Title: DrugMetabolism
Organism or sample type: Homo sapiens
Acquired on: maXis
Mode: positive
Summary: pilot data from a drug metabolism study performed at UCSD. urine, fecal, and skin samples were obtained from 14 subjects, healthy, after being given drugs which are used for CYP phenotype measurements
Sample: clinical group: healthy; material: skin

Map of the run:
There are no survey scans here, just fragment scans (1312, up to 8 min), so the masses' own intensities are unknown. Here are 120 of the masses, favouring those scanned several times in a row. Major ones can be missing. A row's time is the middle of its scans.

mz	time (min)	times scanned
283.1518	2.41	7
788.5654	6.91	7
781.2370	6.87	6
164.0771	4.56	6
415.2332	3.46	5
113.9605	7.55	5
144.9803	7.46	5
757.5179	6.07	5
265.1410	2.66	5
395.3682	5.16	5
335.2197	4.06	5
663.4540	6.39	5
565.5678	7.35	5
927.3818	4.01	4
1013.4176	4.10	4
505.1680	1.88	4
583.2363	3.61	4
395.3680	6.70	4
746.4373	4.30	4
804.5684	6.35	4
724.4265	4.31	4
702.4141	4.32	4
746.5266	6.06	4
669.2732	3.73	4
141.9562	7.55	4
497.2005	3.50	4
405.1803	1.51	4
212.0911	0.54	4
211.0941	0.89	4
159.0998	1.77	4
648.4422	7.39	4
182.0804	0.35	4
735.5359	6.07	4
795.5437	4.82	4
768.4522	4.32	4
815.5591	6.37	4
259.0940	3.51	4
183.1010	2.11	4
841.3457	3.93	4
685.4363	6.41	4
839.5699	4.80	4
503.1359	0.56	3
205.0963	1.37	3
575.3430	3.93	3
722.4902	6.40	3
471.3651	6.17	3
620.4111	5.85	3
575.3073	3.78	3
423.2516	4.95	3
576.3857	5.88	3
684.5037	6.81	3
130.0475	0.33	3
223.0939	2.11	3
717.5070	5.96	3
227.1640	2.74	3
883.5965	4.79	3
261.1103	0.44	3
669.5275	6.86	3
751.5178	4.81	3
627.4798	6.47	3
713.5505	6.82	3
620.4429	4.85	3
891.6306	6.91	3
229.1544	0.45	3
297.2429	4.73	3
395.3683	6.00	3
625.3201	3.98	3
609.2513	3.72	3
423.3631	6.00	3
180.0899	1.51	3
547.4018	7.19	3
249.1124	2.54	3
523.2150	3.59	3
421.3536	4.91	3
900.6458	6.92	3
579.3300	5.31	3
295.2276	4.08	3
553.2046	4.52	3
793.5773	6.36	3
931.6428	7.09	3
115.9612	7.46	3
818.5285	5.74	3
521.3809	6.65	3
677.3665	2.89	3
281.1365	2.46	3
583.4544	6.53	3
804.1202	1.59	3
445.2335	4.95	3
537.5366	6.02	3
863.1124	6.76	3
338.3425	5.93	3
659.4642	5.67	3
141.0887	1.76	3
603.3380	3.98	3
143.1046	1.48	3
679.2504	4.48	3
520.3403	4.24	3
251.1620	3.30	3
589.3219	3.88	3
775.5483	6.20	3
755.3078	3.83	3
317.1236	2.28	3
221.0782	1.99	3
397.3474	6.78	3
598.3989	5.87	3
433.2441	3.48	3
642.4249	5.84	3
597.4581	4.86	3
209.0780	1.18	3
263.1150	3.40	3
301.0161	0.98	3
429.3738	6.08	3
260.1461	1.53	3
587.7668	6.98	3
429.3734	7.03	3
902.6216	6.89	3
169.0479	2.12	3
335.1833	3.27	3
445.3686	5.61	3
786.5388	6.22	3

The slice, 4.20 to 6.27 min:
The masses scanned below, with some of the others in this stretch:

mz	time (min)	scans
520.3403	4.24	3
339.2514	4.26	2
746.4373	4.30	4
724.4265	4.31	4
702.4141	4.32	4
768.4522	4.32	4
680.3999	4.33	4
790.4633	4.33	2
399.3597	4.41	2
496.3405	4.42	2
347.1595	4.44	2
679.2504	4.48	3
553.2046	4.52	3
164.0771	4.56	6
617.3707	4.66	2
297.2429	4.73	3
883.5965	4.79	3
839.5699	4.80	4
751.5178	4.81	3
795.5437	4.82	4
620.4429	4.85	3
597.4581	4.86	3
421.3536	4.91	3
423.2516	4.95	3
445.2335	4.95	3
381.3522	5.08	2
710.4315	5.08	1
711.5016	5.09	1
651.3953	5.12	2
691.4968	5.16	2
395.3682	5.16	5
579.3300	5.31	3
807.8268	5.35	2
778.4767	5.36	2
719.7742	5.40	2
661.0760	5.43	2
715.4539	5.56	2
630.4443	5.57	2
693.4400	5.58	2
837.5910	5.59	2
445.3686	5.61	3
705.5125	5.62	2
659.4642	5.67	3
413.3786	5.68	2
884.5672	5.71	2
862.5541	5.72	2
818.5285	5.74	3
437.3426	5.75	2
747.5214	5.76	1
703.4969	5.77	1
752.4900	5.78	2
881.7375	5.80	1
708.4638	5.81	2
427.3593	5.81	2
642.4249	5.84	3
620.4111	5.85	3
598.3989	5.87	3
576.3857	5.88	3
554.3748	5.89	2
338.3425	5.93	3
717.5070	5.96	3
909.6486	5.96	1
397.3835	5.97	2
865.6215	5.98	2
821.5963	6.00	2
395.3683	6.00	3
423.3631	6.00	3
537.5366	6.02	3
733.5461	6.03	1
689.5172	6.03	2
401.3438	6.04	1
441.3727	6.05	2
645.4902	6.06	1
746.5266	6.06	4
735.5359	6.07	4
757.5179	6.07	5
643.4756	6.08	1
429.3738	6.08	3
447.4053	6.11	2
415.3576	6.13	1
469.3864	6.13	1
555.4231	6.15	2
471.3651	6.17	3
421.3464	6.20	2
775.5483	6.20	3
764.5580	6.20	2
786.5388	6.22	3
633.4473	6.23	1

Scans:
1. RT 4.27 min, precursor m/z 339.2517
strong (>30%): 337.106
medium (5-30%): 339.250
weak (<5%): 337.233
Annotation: Best ion formula, uncertain: C18H36NaO4+. Much of the strong signal is not assigned to this ion.

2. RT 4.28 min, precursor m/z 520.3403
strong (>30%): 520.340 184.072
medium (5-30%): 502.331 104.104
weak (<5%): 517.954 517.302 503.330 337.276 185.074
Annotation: Likely formula C26H50NO7P ([M+H]+, ion C26H51NO7P+). Confidence 0.95.
Fragment ions:
  184.072 C5H15NO4P+
  502.331 C26H49NO6P+ (loss of H2O)
  520.340 C26H51NO7P+ precursor

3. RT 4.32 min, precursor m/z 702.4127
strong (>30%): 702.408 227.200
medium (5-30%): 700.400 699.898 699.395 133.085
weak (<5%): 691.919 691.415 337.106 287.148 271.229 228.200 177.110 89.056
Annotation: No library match. Formula: undetermined.

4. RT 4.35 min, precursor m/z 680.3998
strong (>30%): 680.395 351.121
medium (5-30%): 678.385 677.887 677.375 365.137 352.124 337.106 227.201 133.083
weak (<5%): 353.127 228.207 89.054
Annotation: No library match. Tentative formulas, best first: C36H58NO11+ 0.23.

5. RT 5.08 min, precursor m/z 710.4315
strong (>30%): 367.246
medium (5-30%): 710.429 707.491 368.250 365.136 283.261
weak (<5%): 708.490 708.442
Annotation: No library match. Tentative formulas, best first: C34H64NO14+ 0.09.

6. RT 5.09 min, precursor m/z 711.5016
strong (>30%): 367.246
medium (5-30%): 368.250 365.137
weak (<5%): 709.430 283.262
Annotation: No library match. Tentative formulas, best first: C40H71O10+ 0.18.

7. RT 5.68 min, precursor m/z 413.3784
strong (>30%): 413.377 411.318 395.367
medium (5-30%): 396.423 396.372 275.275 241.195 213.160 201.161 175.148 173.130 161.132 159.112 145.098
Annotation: Ion formula C29H49O+; adduct and structure open.

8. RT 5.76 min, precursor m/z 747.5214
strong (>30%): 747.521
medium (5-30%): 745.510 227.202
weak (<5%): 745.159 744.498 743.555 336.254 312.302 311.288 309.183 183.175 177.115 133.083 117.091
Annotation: Best ion formula, uncertain: C38H76NaO12+. Another ion of the same compound would help confirm this.

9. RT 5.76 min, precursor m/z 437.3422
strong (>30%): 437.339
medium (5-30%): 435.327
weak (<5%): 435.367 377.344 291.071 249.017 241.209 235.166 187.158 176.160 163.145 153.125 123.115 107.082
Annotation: Best ion formula, uncertain: C30H45O2+. A better scan would help confirm this.

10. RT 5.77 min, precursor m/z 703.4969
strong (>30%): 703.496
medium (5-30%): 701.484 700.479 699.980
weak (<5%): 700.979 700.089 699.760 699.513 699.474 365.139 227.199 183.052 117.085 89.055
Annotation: Ion formula C36H72NaO11+; adduct and structure open. Another ion of the same compound would help confirm this.

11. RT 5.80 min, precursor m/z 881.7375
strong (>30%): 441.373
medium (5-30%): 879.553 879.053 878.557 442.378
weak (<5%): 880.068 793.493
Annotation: Best ion formula, uncertain: C60H97O4+. Confidence 0.79. Class: Prenol lipids.
Fragment ions:
  441.373 C30H49O2+

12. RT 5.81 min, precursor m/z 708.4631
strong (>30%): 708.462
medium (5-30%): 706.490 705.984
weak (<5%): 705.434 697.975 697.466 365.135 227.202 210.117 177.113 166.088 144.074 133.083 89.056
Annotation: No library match. Formula: undetermined. By mass alone: 144.074 C5H10N3O2+.

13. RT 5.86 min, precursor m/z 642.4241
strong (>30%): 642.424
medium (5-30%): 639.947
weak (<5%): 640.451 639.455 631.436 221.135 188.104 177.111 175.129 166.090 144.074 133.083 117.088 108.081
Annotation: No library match. Formula: undetermined. By mass alone: 108.081 C7H10N+.

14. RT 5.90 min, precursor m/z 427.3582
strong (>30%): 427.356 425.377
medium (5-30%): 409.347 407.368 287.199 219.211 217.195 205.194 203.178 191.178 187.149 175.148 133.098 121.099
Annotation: Likely formula C29H46O2 ([M+H]+, ion C29H47O2+). Confidence 0.74.
Fragment ions:
  175.148 C13H19+
  187.149 C14H19+
  191.178 C14H23+
  203.178 C15H23+
  205.194 C15H25+
  217.195 C16H25+
  219.211 C16H27+
  287.199 C19H27O2+
  409.347 C29H45O+ (loss of H2O)
  427.356 C29H47O2+ precursor

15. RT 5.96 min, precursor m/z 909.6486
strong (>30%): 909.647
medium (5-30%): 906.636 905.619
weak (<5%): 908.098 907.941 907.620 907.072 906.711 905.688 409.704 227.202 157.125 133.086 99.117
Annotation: Best ion formula, uncertain: C46H94NaO15+. Another ion of the same compound would help confirm this.

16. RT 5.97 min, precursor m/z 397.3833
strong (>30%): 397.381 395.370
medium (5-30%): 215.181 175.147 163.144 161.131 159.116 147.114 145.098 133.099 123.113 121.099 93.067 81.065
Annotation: Best ion formula, uncertain: C29H49+.

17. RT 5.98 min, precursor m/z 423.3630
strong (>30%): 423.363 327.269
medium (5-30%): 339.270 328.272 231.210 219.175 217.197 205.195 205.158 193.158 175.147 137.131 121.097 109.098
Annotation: Likely formula C30H46O ([M+H]+, ion C30H47O+). Confidence 0.84.
Fragment ions:
  137.131 C10H17+
  175.147 C13H19+
  193.158 C13H21O+
  205.158 C14H21O+
  205.195 C15H25+
  219.175 C15H23O+
  231.210 C17H27+
  327.269 C23H35O+ (loss of C7H12)
  339.270 C24H35O+ (loss of C6H12)
  423.363 C30H47O+ precursor

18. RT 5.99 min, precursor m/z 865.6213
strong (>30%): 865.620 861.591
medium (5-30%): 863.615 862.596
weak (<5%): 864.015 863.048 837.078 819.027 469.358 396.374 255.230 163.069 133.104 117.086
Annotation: Best ion formula, uncertain: C44H90NaO14+. Another ion of the same compound would help confirm this.

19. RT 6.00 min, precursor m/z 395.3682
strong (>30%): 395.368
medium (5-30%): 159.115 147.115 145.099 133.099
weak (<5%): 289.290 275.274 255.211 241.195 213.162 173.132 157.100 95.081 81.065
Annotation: Best ion formula, uncertain: C29H47+. Confidence 0.88.
Fragment ions:
  133.099 C10H13+
  145.099 C11H13+
  147.115 C11H15+
  157.100 C12H13+
  159.115 C12H15+
  173.132 C13H17+
  213.162 C16H21+
  241.195 C18H25+
  255.211 C19H27+
  275.274 C20H35+
  289.290 C21H37+
  395.368 C29H47+ precursor
Ranked candidates:
  Ikshusterol, CCC(CCC(C)C1CCC2C3C(O)C=C4CC(O)CCC4(C)C3CCC12C)C(C)C as [M+H-2H2O]+: 0.19
  Stigmast-4-ene-3,6-diol, CCC(CCC(C)C1CCC2C3CC(O)C4=CC(O)CCC4(C)C3CCC12C)C(C)C as [M+H-2H2O]+: 0.04
  CCC(CCC(C)C1CCC2C3C=CC4=CC=CCC4(C)C3CCC12C)C(C)C as [M+H]+: 0.04
  not listed: 0.73

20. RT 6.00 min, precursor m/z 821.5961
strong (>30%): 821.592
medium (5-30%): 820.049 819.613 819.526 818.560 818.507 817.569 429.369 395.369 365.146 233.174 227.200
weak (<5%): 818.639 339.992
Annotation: Best ion formula, uncertain: C42H86NaO13+. Another ion of the same compound would help confirm this.

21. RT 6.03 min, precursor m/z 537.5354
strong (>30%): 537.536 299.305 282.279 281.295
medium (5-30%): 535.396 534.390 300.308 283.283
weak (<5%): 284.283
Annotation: [M+H]+ of C34H68N2O2; a weak lead is N-[2-(hexadecanoylamino)ethyl]hexadecanamide, CCCCCCCCCCCCCCCC(=O)NCCNC(=O)CCCCCCCCCCCCCCC or something close to it. Confidence 0.66.
Fragment ions:
  281.295 C18H37N2+
  282.279 C18H36NO+
  299.305 C18H39N2O+
  537.536 C34H69N2O2+ precursor

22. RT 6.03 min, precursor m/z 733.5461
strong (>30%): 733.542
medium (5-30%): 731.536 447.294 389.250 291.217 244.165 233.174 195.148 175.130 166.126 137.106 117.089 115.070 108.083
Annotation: Best ion formula, uncertain: C38H78NaO11+. Another ion of the same compound would help confirm this.

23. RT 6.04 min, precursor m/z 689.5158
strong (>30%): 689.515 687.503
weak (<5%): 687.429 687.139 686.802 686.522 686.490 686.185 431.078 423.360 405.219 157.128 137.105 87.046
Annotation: Best ion formula, uncertain: C36H74NaO10+. Another ion of the same compound would help confirm this.

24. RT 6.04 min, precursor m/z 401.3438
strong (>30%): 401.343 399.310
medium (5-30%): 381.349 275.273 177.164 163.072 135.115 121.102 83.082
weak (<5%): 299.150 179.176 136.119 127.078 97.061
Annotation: Ion formula C27H45O2+; adduct and structure open. A better scan would help confirm this.

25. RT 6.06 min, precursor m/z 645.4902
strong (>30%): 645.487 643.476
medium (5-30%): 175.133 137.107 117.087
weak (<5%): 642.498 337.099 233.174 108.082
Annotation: Best ion formula, uncertain: C34H70NaO9+. Another ion of the same compound would help confirm this.

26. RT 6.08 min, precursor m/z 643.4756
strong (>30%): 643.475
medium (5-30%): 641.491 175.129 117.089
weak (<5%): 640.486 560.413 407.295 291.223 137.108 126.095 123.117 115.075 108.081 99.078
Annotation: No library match. Formula: undetermined. By mass alone: 137.108 C8H13N2+, 123.117 C9H15+, 108.081 C7H10N+.

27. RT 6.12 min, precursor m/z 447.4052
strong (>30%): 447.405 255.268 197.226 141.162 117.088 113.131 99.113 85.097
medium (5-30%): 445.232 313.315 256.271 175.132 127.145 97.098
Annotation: Likely formula C26H54O5 ([M+H]+, ion C26H55O5+).

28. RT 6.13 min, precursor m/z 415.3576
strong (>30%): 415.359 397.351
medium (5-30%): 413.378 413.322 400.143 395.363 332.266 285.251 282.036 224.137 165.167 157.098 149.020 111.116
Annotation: Best ion formula, uncertain: C28H47O2+. A better scan would help confirm this.

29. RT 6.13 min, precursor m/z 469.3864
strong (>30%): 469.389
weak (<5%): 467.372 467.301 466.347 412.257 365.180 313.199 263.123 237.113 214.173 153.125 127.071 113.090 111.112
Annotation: Appears at about the same time as scan 27, and together they fit one molecule, C26H54O5, as [M+H]+ there and [M+Na]+ here. So this ion is probably C26H54NaO5+.

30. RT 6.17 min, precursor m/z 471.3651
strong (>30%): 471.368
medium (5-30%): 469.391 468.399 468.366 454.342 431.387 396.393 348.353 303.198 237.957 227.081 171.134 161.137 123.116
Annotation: Best ion formula, uncertain: C27H51O6+. A better scan would help confirm this.

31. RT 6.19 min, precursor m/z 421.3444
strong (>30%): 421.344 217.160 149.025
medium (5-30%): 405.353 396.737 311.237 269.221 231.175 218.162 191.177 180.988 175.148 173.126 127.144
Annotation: Best ion formula, uncertain: C30H45O+. A better scan would help confirm this.

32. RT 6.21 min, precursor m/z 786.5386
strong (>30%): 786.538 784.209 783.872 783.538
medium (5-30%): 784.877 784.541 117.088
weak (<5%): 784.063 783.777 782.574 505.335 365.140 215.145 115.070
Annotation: Best ion formula, uncertain: C46H77NO7P+. Another ion of the same compound would help confirm this. Much of the strong signal is not assigned to this ion.

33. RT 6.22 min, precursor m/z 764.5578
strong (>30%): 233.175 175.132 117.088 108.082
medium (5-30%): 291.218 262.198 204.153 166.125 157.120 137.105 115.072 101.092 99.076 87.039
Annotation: Best ion formula, uncertain: C42H79NNaO9+. Another ion of the same compound would help confirm this.

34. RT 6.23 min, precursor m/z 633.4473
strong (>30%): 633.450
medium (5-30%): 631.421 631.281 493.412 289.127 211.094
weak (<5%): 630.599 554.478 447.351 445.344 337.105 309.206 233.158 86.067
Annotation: Best ion formula, uncertain: C39H62NaO5+. Another ion of the same compound would help confirm this.

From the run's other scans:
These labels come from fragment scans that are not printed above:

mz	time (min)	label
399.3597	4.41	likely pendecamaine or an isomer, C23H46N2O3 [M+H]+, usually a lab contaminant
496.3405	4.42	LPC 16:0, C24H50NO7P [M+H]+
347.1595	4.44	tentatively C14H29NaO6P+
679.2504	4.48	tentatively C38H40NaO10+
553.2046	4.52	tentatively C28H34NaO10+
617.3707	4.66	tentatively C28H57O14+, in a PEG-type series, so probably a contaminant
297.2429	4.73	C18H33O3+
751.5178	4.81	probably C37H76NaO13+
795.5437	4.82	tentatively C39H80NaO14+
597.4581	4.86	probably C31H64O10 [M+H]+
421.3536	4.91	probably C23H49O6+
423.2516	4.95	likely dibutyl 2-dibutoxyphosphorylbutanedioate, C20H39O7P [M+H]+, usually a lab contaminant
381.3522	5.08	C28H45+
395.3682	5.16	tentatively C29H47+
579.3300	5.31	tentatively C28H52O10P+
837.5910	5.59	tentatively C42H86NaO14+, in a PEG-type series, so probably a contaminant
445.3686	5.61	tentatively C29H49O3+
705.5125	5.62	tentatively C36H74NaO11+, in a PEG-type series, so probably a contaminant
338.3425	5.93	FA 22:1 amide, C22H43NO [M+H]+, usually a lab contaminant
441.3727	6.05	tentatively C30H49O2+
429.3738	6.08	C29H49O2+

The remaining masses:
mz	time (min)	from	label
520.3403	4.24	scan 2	probably C26H50NO7P [M+H]+
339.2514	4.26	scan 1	tentatively C18H36NaO4+ (the spectrum may be mixed)
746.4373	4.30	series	probably an ethoxylated polymer, one of a series 44.026 Da apart in neutral mass
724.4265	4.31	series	probably an ethoxylated polymer, one of a series 44.026 Da apart in neutral mass
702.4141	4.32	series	probably an ethoxylated polymer, one of a series 44.026 Da apart in neutral mass
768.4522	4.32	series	probably an ethoxylated polymer, one of a series 44.026 Da apart in neutral mass
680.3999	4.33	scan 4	not assigned
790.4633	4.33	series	probably an ethoxylated polymer, one of a series 44.026 Da apart in neutral mass
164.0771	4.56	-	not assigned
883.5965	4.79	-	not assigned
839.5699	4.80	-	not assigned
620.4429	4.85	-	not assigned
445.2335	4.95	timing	probably [M+Na]+ of the molecule that gives 423.2516 (likely dibutyl 2-dibutoxyphosphorylbutanedioate), usually a lab contaminant
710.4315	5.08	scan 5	not assigned
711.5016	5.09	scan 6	not assigned
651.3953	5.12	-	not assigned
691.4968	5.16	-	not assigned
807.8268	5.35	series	probably an ethoxylated polymer, one of a series 44.026 Da apart in neutral mass
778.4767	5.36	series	probably an ethoxylated polymer, one of a series 44.026 Da apart in neutral mass
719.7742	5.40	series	probably an ethoxylated polymer, one of a series 44.026 Da apart in neutral mass
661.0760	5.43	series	probably an ethoxylated polymer, one of a series 44.026 Da apart in neutral mass
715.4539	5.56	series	probably an ethoxylated polymer, one of a series 44.026 Da apart in neutral mass
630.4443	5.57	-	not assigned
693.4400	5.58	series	probably an ethoxylated polymer, one of a series 44.026 Da apart in neutral mass
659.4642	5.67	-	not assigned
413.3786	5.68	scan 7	probably C29H49O+
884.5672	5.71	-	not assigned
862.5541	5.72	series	probably an ethoxylated polymer, one of a series 44.026 Da apart in neutral mass
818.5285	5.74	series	probably an ethoxylated polymer, one of a series 44.026 Da apart in neutral mass
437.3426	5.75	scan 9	tentatively C30H45O2+
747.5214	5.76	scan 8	tentatively C38H76NaO12+
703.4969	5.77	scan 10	probably C36H72NaO11+
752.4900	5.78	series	probably an ethoxylated polymer, one of a series 44.026 Da apart in neutral mass
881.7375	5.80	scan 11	tentatively C60H97O4+
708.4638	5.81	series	probably an ethoxylated polymer, one of a series 44.026 Da apart in neutral mass
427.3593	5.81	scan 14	probably C29H46O2 [M+H]+
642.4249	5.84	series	probably an ethoxylated polymer, one of a series 44.026 Da apart in neutral mass
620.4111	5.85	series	probably an ethoxylated polymer, one of a series 44.026 Da apart in neutral mass
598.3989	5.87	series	probably an ethoxylated polymer, one of a series 44.026 Da apart in neutral mass
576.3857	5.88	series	probably an ethoxylated polymer, one of a series 44.026 Da apart in neutral mass
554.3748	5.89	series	probably an ethoxylated polymer, one of a series 44.026 Da apart in neutral mass
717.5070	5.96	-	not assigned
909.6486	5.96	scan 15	tentatively C46H94NaO15+
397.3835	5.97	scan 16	tentatively C29H49+
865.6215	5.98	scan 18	tentatively C44H90NaO14+
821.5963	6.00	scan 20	tentatively C42H86NaO13+
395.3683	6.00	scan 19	tentatively C29H47+
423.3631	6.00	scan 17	probably C30H46O [M+H]+
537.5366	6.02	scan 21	tentatively N-[2-(hexadecanoylamino)ethyl]hexadecanamide or an isomer, C34H68N2O2 [M+H]+, usually a lab contaminant
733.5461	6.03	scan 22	tentatively C38H78NaO11+
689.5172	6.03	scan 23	tentatively C36H74NaO10+
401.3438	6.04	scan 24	probably C27H45O2+
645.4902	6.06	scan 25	tentatively C34H70NaO9+
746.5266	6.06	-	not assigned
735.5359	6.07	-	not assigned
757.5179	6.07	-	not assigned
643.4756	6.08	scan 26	not assigned
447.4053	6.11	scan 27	probably C26H54O5 [M+H]+
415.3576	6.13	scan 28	tentatively C28H47O2+
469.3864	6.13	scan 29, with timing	probably [M+Na]+ of the molecule that gives 447.4053 (C26H54O5)
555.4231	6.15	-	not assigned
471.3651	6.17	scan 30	tentatively C27H51O6+
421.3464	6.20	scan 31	tentatively C30H45O+
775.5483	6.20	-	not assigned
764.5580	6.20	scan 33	tentatively C42H79NNaO9+
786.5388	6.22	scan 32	tentatively C46H77NO7P+ (the spectrum may be mixed)
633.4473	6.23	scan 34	tentatively C39H62NaO5+

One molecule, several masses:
- At 4.95 min, 2 masses probably come from one molecule, likely dibutyl 2-dibutoxyphosphorylbutanedioate (C20H39O7P), usually a lab contaminant: 423.2516 [M+H]+ and 445.2335 [M+Na]+.
- At 6.11 min, 2 masses probably come from one molecule, C26H54O5: 447.4053 [M+H]+ and 469.3864 [M+Na]+.